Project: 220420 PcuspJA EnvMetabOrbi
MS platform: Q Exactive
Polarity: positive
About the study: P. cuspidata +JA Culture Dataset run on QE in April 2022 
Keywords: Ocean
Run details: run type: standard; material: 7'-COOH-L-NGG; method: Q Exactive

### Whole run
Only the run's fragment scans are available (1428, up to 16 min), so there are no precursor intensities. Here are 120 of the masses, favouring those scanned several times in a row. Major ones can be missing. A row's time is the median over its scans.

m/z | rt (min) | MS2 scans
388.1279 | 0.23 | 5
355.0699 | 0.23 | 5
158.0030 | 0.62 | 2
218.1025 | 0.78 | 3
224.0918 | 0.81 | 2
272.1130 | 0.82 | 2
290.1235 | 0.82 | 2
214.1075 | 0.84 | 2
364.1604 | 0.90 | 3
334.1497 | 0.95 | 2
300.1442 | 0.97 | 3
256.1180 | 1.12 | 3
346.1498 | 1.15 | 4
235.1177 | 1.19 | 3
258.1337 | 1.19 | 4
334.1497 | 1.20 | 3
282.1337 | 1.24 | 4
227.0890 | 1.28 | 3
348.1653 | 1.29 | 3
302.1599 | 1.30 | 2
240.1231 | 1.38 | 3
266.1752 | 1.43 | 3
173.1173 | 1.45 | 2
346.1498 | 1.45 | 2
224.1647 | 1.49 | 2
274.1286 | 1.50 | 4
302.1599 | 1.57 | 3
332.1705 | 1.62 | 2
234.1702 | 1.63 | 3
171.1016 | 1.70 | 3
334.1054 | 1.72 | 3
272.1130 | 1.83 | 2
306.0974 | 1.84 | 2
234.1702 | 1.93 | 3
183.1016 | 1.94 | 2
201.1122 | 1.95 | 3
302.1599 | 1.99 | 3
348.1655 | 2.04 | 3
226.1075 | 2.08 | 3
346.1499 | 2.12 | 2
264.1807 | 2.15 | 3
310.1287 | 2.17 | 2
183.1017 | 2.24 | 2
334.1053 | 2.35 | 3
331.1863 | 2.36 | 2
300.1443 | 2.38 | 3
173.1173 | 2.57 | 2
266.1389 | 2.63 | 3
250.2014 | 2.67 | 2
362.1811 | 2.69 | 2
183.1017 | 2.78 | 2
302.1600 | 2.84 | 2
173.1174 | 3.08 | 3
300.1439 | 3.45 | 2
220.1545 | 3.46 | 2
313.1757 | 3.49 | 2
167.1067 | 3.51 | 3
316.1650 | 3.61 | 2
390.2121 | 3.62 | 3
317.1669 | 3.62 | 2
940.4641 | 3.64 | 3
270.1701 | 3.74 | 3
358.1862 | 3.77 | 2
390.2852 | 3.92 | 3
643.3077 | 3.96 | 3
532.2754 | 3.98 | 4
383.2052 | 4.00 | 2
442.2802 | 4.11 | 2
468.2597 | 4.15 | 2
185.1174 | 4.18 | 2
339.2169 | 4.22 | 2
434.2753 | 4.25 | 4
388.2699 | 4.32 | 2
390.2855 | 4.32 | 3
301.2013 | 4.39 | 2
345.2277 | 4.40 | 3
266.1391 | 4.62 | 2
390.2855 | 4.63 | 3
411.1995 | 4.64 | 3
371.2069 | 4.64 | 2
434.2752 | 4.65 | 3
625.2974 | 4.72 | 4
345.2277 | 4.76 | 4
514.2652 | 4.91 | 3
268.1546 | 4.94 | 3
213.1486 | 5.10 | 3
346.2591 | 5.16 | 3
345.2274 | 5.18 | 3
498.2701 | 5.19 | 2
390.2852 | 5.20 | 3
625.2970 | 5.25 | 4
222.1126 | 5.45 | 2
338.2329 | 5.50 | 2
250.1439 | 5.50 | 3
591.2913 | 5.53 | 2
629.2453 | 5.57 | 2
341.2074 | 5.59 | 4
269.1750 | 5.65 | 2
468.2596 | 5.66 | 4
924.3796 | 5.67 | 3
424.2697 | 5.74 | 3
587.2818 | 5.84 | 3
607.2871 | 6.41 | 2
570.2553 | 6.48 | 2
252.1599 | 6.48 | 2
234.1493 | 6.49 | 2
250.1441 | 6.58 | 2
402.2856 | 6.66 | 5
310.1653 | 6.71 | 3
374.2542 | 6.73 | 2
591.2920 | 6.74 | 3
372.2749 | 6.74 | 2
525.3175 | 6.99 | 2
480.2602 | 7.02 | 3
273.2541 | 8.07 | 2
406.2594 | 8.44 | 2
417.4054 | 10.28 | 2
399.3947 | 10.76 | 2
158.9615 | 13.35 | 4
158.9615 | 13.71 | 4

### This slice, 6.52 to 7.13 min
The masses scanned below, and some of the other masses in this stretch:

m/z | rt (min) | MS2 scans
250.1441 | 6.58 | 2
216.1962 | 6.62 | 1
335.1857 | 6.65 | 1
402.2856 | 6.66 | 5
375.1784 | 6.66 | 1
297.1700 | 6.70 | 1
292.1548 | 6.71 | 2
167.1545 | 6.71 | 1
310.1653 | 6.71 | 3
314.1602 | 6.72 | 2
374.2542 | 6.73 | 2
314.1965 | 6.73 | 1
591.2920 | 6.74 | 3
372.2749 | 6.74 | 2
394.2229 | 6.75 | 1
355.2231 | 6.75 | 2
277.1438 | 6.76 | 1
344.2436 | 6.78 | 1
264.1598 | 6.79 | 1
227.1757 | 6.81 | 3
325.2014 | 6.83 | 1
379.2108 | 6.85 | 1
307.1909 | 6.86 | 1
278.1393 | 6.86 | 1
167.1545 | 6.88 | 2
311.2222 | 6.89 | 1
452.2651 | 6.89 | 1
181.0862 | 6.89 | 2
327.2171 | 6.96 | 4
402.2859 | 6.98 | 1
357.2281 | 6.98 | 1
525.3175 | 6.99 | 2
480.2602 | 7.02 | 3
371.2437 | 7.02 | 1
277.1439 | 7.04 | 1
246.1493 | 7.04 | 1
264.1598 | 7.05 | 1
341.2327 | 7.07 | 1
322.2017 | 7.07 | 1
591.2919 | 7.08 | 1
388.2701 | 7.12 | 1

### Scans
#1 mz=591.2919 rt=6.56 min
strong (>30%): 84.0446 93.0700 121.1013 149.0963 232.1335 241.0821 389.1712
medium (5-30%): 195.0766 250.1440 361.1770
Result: Tentative composition C30H43N2O10+. Confidence 0.82.
Annotated peaks:
84.0446 C4H6NO+
93.0700 C7H9+
149.0963 C10H13O+
195.0766 C9H11N2O3+
232.1335 C14H18NO2+
241.0821 C10H13N2O5+
250.1440 C14H20NO3+
361.1770 C19H25N2O5+
389.1712 C20H25N2O6+

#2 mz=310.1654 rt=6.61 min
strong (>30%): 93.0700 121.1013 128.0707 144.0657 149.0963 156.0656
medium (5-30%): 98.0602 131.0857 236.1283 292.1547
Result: Ion formula C16H24NO5+; adduct and structure open. Confidence 1.00.
Annotated peaks:
93.0700 C7H9+
98.0602 C5H8NO+
128.0707 C6H10NO2+
131.0857 C10H11+
144.0657 C6H10NO3+
149.0963 C10H13O+
156.0656 C7H10NO3+
236.1283 C13H18NO3+ loss of C3H6O2
292.1547 C16H22NO4+ loss of H2O

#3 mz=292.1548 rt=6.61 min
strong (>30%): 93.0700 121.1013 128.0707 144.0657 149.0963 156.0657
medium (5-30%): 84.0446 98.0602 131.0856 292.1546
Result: Ion formula C16H22NO4+; adduct and structure open. Confidence 1.00. Likely class: Carboxylic acids and derivatives.
Annotated peaks:
84.0446 C4H6NO+
93.0700 C7H9+
98.0602 C5H8NO+
128.0707 C6H10NO2+
131.0856 C10H11+
144.0657 C6H10NO3+
149.0963 C10H13O+
156.0657 C7H10NO3+
292.1546 C16H22NO4+ precursor

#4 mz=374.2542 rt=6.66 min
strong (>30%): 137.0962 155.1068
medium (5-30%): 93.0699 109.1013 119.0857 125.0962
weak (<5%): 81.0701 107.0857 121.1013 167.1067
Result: C19H36NO6+; most likely C19H32O6 as [M+NH4]+. No structure assigned. Confidence 0.98.
Annotated peaks:
93.0699 C7H9+
109.1013 C8H13+
119.0857 C9H11+
125.0962 C8H13O+
155.1068 C9H15O2+

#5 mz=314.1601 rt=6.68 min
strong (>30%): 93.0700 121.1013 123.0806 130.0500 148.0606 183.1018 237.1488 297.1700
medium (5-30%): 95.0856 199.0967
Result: Likely CC(=CCNC(CCC(=O)O)C(=O)O)CCC=C(C)C(=O)O (C15H23NO6, [M+H]+). Confidence 0.75.
Annotated peaks:
93.0700 C7H9+
95.0856 C7H11+
123.0806 C8H11O+
130.0500 C5H8NO3+
148.0606 C5H10NO4+ (*NC(CCC(=O)O)C(=O)O)
183.1018 C10H15O3+
199.0967 C10H15O4+
237.1488 C14H21O3+ loss of CH3NO3
Possible structures for C15H23NO6 [M+H]+ (probability):
CC(=CCNC(CCC(=O)O)C(=O)O)CCC=C(C)C(=O)O (75%)
other (25%)

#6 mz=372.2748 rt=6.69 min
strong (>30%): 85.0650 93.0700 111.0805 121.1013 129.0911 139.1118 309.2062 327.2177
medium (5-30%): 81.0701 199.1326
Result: Ion formula C20H38NO5+; adduct and structure open. Confidence 0.98.
Annotated peaks:
81.0701 C6H9+
85.0650 C5H9O+
93.0700 C7H9+
111.0805 C7H11O+
129.0911 C7H13O2+
139.1118 C9H15O+
199.1326 C11H19O3+
309.2062 C18H29O4+
327.2177 C18H31O5+ loss of C2H7N

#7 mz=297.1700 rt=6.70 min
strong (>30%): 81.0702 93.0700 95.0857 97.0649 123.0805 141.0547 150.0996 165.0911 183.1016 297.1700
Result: Tentative composition C16H25O5+. Confidence 0.78.
Annotated peaks:
81.0702 C6H9+
93.0700 C7H9+
95.0857 C7H11+
97.0649 C6H9O+
123.0805 C8H11O+
141.0547 C7H9O3+
165.0911 C10H13O2+
183.1016 C10H15O3+
297.1700 C16H25O5+ precursor

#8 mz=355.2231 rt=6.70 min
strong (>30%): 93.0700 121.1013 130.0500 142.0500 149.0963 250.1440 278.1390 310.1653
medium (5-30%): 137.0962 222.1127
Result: Tentative composition C18H31N2O5+. Confidence 0.57.
Annotated peaks:
93.0700 C7H9+
130.0500 C5H8NO3+
142.0500 C6H8NO3+
149.0963 C10H13O+
222.1127 C12H16NO3+
250.1440 C14H20NO3+
278.1390 C15H20NO4+
310.1653 C16H24NO5+ loss of C2H7N

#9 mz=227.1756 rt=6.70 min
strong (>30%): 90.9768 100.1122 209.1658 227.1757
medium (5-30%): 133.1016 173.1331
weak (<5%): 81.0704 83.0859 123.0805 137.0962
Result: C12H23N2O2+; most likely C12H22N2O2 as [M+H]+. No structure assigned. Confidence 0.82.
Annotated peaks:
81.0704 C6H9+
83.0859 C6H11+
100.1122 C6H14N+
133.1016 C10H13+
209.1658 C12H21N2O+ loss of H2O
227.1757 C12H23N2O2+ precursor
Possible structures for C12H22N2O2 [M+H]+ (probability):
1,8-diazacyclotetradecane-2,7-dione, O=C1CCCCC(=O)NCCCCCCN1 (63%)
other (37%)

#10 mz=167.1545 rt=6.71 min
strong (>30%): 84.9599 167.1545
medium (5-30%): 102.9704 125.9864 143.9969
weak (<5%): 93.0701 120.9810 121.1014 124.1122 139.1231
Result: Tentative composition C10H19N2+. This spectrum alone may not be enough to confirm it. Much of the strong signal is not assigned to this ion.

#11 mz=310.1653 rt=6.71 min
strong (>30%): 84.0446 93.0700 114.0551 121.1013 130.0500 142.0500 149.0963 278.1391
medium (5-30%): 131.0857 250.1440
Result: Ion formula C16H24NO5+; adduct and structure open. Confidence 1.00.
Annotated peaks:
84.0446 C4H6NO+
93.0700 C7H9+
114.0551 C5H8NO2+
130.0500 C5H8NO3+
131.0857 C10H11+
142.0500 C6H8NO3+
149.0963 C10H13O+
250.1440 C14H20NO3+ loss of C2H4O2
278.1391 C15H20NO4+ loss of CH4O

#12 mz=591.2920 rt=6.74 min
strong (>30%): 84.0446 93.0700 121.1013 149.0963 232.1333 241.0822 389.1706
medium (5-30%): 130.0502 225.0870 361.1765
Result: Tentative composition C30H43N2O10+. Confidence 0.82.
Annotated peaks:
84.0446 C4H6NO+
93.0700 C7H9+
130.0502 C5H8NO3+
149.0963 C10H13O+
225.0870 C10H13N2O4+
232.1333 C14H18NO2+
241.0822 C10H13N2O5+
361.1765 C19H25N2O5+
389.1706 C20H25N2O6+

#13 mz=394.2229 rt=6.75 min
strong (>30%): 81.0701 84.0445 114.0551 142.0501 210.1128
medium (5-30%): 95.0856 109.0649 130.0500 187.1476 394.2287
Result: C21H32NO6+; most likely C21H31NO6 as [M+H]+. No structure assigned. Confidence 0.78.
Annotated peaks:
81.0701 C6H9+
84.0445 C4H6NO+
95.0856 C7H11+
109.0649 C7H9O+
114.0551 C5H8NO2+
130.0500 C5H8NO3+
142.0501 C6H8NO3+
187.1476 C14H19+
210.1128 C11H16NO3+

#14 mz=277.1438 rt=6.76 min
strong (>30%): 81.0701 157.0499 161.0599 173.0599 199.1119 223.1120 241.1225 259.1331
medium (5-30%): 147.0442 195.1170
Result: Ion formula C16H21O4+; adduct and structure open. Confidence 1.00.
Annotated peaks:
81.0701 C6H9+
147.0442 C9H7O2+
157.0499 C7H9O4+
161.0599 C10H9O2+
173.0599 C11H9O2+
195.1170 C15H15+
199.1119 C14H15O+ loss of C2H6O3
223.1120 C16H15O+ loss of 3 H2O
241.1225 C16H17O2+ loss of 2 H2O
259.1331 C16H19O3+ loss of H2O

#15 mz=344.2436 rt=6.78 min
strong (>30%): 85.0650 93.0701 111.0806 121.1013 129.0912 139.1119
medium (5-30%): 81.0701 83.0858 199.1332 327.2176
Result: Ion formula C18H34NO5+; adduct and structure open. Confidence 0.99.
Annotated peaks:
81.0701 C6H9+
83.0858 C6H11+
85.0650 C5H9O+
93.0701 C7H9+
111.0806 C7H11O+
129.0912 C7H13O2+
139.1119 C9H15O+
199.1332 C11H19O3+
327.2176 C18H31O5+ loss of NH3

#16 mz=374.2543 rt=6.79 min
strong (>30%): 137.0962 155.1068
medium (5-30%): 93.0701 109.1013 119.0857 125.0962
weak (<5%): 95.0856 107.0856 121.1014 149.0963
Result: C19H36NO6+; most likely C19H32O6 as [M+NH4]+. No structure assigned. Confidence 0.98.
Annotated peaks:
93.0701 C7H9+
109.1013 C8H13+
119.0857 C9H11+
125.0962 C8H13O+
155.1068 C9H15O2+

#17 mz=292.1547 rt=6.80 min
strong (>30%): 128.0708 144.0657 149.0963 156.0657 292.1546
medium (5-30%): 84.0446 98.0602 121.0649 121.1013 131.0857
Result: Ion formula C16H22NO4+; adduct and structure open. Confidence 1.00. Likely class: Carboxylic acids and derivatives.
Annotated peaks:
84.0446 C4H6NO+
98.0602 C5H8NO+
121.0649 C8H9O+
128.0708 C6H10NO2+
131.0857 C10H11+
144.0657 C6H10NO3+
149.0963 C10H13O+
156.0657 C7H10NO3+
292.1546 C16H22NO4+ precursor

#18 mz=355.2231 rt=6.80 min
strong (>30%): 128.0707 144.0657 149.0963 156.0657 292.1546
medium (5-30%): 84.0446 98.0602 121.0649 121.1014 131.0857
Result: C18H31N2O5+; most likely C18H30N2O5 as [M+H]+. No structure assigned. Confidence 0.81.
Annotated peaks:
84.0446 C4H6NO+
98.0602 C5H8NO+
121.0649 C8H9O+
128.0707 C6H10NO2+
131.0857 C10H11+
144.0657 C6H10NO3+
149.0963 C10H13O+
156.0657 C7H10NO3+
292.1546 C16H22NO4+

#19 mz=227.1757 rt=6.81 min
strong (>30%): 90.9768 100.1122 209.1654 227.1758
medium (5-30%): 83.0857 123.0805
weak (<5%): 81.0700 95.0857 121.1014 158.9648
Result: [M+H]+ of C12H22N2O2; best candidate, uncertain: 1,8-diazacyclotetradecane-2,7-dione, O=C1CCCCC(=O)NCCCCCCN1. Confidence 0.51.
Annotated peaks:
83.0857 C6H11+
100.1122 C6H14N+
123.0805 C8H11O+
209.1654 C12H21N2O+ loss of H2O
227.1758 C12H23N2O2+ precursor
Possible structures for C12H22N2O2 [M+H]+ (probability):
1,8-diazacyclotetradecane-2,7-dione, O=C1CCCCC(=O)NCCCCCCN1 (51%)
other (49%)

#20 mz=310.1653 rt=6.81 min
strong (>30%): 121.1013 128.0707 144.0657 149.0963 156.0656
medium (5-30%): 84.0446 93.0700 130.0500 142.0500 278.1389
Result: Ion formula C16H24NO5+; adduct and structure open. Confidence 1.00.
Annotated peaks:
84.0446 C4H6NO+
93.0700 C7H9+
128.0707 C6H10NO2+
130.0500 C5H8NO3+
142.0500 C6H8NO3+
144.0657 C6H10NO3+
149.0963 C10H13O+
156.0656 C7H10NO3+
278.1389 C15H20NO4+ loss of CH4O

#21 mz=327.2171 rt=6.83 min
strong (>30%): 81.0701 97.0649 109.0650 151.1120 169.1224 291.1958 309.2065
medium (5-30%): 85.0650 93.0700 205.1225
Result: Ion formula C18H31O5+; adduct and structure open. Confidence 0.96.
Annotated peaks:
81.0701 C6H9+
85.0650 C5H9O+
93.0700 C7H9+
97.0649 C6H9O+
109.0650 C7H9O+
151.1120 C10H15O+
169.1224 C10H17O2+
291.1958 C18H27O3+ loss of 2 H2O
309.2065 C18H29O4+ loss of H2O

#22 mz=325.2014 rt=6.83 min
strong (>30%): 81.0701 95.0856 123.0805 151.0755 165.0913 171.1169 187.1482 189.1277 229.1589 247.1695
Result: Ion formula C18H29O5+; adduct and structure open. Confidence 0.99.
Annotated peaks:
81.0701 C6H9+
95.0856 C7H11+
123.0805 C8H11O+
151.0755 C9H11O2+
165.0913 C10H13O2+
171.1169 C13H15+
187.1482 C14H19+
189.1277 C13H17O+
229.1589 C16H21O+
247.1695 C16H23O2+ loss of C2H6O3

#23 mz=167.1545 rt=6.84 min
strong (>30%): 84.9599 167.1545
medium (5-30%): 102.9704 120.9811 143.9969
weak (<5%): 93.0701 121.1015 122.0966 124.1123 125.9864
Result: Tentative composition C10H19N2+. This spectrum alone may not be enough to confirm it. Much of the strong signal is not assigned to this ion.

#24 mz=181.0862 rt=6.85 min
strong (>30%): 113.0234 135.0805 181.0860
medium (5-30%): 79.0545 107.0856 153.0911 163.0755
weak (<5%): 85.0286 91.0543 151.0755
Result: Ion formula C10H13O3+; adduct and structure open. Confidence 1.00.
Annotated peaks:
79.0545 C6H7+
85.0286 C4H5O2+ loss of C6H8O
91.0543 C7H7+ loss of C3H6O3
107.0856 C8H11+ loss of C2H2O3
113.0234 C5H5O3+ loss of C5H8
135.0805 C9H11O+ loss of CH2O2
151.0755 C9H11O2+ loss of CH2O
153.0911 C9H13O2+ loss of CO
163.0755 C10H11O2+ loss of H2O
181.0860 C10H13O3+ precursor

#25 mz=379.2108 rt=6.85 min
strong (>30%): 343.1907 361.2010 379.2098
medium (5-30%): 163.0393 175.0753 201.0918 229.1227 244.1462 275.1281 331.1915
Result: Losses from the precursor: H2O to 361.2010, 2 H2O to 343.1907. Tentative formulas, best first: C21H31O6+ 0.87; C20H28N4NaO2+ 0.09. Assuming C21H31O6+: assigned ions: 361.2010 C21H29O5+, 343.1907 C21H27O4+, 331.1915 C20H27O4+, 275.1281 C16H19O4+, 229.1227 C15H17O2+, 201.0918 C13H13O2+, 175.0753 C11H11O2+, 163.0393 C9H7O3+.

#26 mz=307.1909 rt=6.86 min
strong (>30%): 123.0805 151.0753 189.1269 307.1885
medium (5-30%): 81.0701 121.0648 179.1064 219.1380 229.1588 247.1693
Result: Losses from the precursor: C2H4O2 to 247.1693. Small ions: 123.0805 C8H11O+, 121.0648 C8H9O+, 81.0701 C6H9+.

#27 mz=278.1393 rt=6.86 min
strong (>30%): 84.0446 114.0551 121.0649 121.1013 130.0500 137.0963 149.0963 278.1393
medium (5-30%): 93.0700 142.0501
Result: Ion formula C15H20NO4+; adduct and structure open. Confidence 1.00.
Annotated peaks:
84.0446 C4H6NO+
93.0700 C7H9+
114.0551 C5H8NO2+
121.0649 C8H9O+
130.0500 C5H8NO3+
142.0501 C6H8NO3+
149.0963 C10H13O+
278.1393 C15H20NO4+ precursor

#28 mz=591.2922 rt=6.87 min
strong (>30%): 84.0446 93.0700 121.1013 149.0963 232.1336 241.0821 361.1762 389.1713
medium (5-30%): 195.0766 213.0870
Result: Tentative composition C30H43N2O10+. Confidence 0.82.
Annotated peaks:
84.0446 C4H6NO+
93.0700 C7H9+
149.0963 C10H13O+
195.0766 C9H11N2O3+
213.0870 C9H13N2O4+
232.1336 C14H18NO2+
241.0821 C10H13N2O5+
361.1762 C19H25N2O5+
389.1713 C20H25N2O6+

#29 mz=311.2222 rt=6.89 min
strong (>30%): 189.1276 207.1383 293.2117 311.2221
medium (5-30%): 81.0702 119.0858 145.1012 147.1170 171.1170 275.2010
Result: Ion formula C18H31O4+; adduct and structure open. Confidence 0.99.
Annotated peaks:
81.0702 C6H9+
119.0858 C9H11+
145.1012 C11H13+
147.1170 C11H15+
171.1170 C13H15+
207.1383 C13H19O2+
275.2010 C18H27O2+ loss of 2 H2O
293.2117 C18H29O3+ loss of H2O
311.2221 C18H31O4+ precursor

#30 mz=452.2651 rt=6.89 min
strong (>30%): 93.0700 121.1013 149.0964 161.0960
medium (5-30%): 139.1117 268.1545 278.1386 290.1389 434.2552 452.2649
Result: Tentative composition C24H38NO7+. Confidence 0.81.
Annotated peaks:
93.0700 C7H9+
139.1117 C9H15O+
149.0964 C10H13O+
161.0960 C11H13O+
268.1545 C14H22NO4+
278.1386 C15H20NO4+
290.1389 C16H20NO4+
434.2552 C24H36NO6+ loss of H2O
452.2649 C24H38NO7+ precursor

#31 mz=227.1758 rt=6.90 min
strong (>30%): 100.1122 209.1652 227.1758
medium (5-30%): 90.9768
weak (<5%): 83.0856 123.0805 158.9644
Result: Ion formula C12H23N2O2+; adduct and structure open. Confidence 1.00.
Annotated peaks:
100.1122 C6H14N+
209.1652 C12H21N2O+ loss of H2O
227.1758 C12H23N2O2+ precursor

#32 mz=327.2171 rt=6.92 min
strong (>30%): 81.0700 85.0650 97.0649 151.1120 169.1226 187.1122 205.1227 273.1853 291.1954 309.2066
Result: Ion formula C18H31O5+; adduct and structure open. Confidence 1.00.
Annotated peaks:
81.0700 C6H9+
85.0650 C5H9O+
97.0649 C6H9O+
151.1120 C10H15O+
169.1226 C10H17O2+
273.1853 C18H25O2+ loss of 3 H2O
291.1954 C18H27O3+ loss of 2 H2O
309.2066 C18H29O4+ loss of H2O

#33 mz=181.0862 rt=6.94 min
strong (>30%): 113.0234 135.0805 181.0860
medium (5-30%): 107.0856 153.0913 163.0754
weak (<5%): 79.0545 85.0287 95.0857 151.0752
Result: Ion formula C10H13O3+; adduct and structure open. Confidence 1.00.
Annotated peaks:
79.0545 C6H7+
85.0287 C4H5O2+ loss of C6H8O
95.0857 C7H11+ loss of C3H2O3
107.0856 C8H11+ loss of C2H2O3
113.0234 C5H5O3+ loss of C5H8
135.0805 C9H11O+ loss of CH2O2
151.0752 C9H11O2+ loss of CH2O
153.0913 C9H13O2+ loss of CO
163.0754 C10H11O2+ loss of H2O
181.0860 C10H13O3+ precursor

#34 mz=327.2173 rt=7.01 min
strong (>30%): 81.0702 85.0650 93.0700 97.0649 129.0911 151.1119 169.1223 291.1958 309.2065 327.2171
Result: Ion formula C18H31O5+; adduct and structure open. Confidence 1.00.
Annotated peaks:
81.0702 C6H9+
85.0650 C5H9O+
93.0700 C7H9+
97.0649 C6H9O+
129.0911 C7H13O2+
151.1119 C10H15O+
169.1223 C10H17O2+
291.1958 C18H27O3+ loss of 2 H2O
309.2065 C18H29O4+ loss of H2O
327.2171 C18H31O5+ precursor

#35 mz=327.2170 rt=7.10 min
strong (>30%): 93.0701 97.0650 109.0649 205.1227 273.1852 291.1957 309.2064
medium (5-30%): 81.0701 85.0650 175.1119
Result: Ion formula C18H31O5+; adduct and structure open. Confidence 0.96.
Annotated peaks:
81.0701 C6H9+
85.0650 C5H9O+
93.0701 C7H9+
97.0650 C6H9O+
109.0649 C7H9O+
175.1119 C12H15O+
273.1852 C18H25O2+ loss of 3 H2O
291.1957 C18H27O3+ loss of 2 H2O
309.2064 C18H29O4+ loss of H2O

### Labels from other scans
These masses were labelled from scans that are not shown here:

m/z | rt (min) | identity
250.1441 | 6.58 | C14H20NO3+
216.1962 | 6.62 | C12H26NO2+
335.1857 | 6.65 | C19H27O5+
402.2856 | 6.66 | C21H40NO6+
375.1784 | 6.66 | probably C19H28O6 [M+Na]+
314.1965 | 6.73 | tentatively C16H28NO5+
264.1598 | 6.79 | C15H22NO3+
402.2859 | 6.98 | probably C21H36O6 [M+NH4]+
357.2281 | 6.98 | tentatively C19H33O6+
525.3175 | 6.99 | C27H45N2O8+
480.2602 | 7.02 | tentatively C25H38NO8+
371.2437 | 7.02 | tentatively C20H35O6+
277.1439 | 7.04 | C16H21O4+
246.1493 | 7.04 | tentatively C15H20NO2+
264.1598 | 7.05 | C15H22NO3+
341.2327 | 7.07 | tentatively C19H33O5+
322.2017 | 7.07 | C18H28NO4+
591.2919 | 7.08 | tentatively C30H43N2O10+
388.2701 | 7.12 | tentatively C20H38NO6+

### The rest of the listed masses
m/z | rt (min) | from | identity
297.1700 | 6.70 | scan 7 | tentatively C16H25O5+
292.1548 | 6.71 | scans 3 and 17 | C16H22NO4+
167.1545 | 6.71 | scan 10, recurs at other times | tentatively C10H19N2+ (the spectrum may be mixed) (perhaps background, or a peak's tail)
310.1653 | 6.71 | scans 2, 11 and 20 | C16H24NO5+
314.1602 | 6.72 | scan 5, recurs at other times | likely CC(=CCNC(CCC(=O)O)C(=O)O)CCC=C(C)C(=O)O, C15H23NO6 [M+H]+ (perhaps background, or a peak's tail)
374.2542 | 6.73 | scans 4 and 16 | probably C19H32O6 [M+NH4]+
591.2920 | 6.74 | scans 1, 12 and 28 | tentatively C30H43N2O10+
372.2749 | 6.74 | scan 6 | C20H38NO5+
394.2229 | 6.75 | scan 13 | probably C21H31NO6 [M+H]+
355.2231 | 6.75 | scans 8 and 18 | probably C18H30N2O5 [M+H]+
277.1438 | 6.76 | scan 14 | C16H21O4+
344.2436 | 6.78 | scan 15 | C18H34NO5+
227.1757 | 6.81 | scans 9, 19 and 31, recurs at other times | tentatively 1,8-diazacyclotetradecane-2,7-dione, C12H22N2O2 [M+H]+, usually a lab contaminant (perhaps background, or a peak's tail)
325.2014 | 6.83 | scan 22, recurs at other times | C18H29O5+ (perhaps background, or a peak's tail)
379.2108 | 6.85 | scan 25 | no label
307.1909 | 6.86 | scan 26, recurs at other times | no label (perhaps background, or a peak's tail)
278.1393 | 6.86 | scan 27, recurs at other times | C15H20NO4+ (perhaps background, or a peak's tail)
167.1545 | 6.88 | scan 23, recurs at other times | tentatively C10H19N2+ (the spectrum may be mixed) (perhaps background, or a peak's tail)
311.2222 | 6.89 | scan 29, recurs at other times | C18H31O4+ (perhaps background, or a peak's tail)
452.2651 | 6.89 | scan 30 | tentatively C24H38NO7+
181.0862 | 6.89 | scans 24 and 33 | C10H13O3+
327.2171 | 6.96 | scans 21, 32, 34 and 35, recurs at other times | C18H31O5+ (perhaps background, or a peak's tail)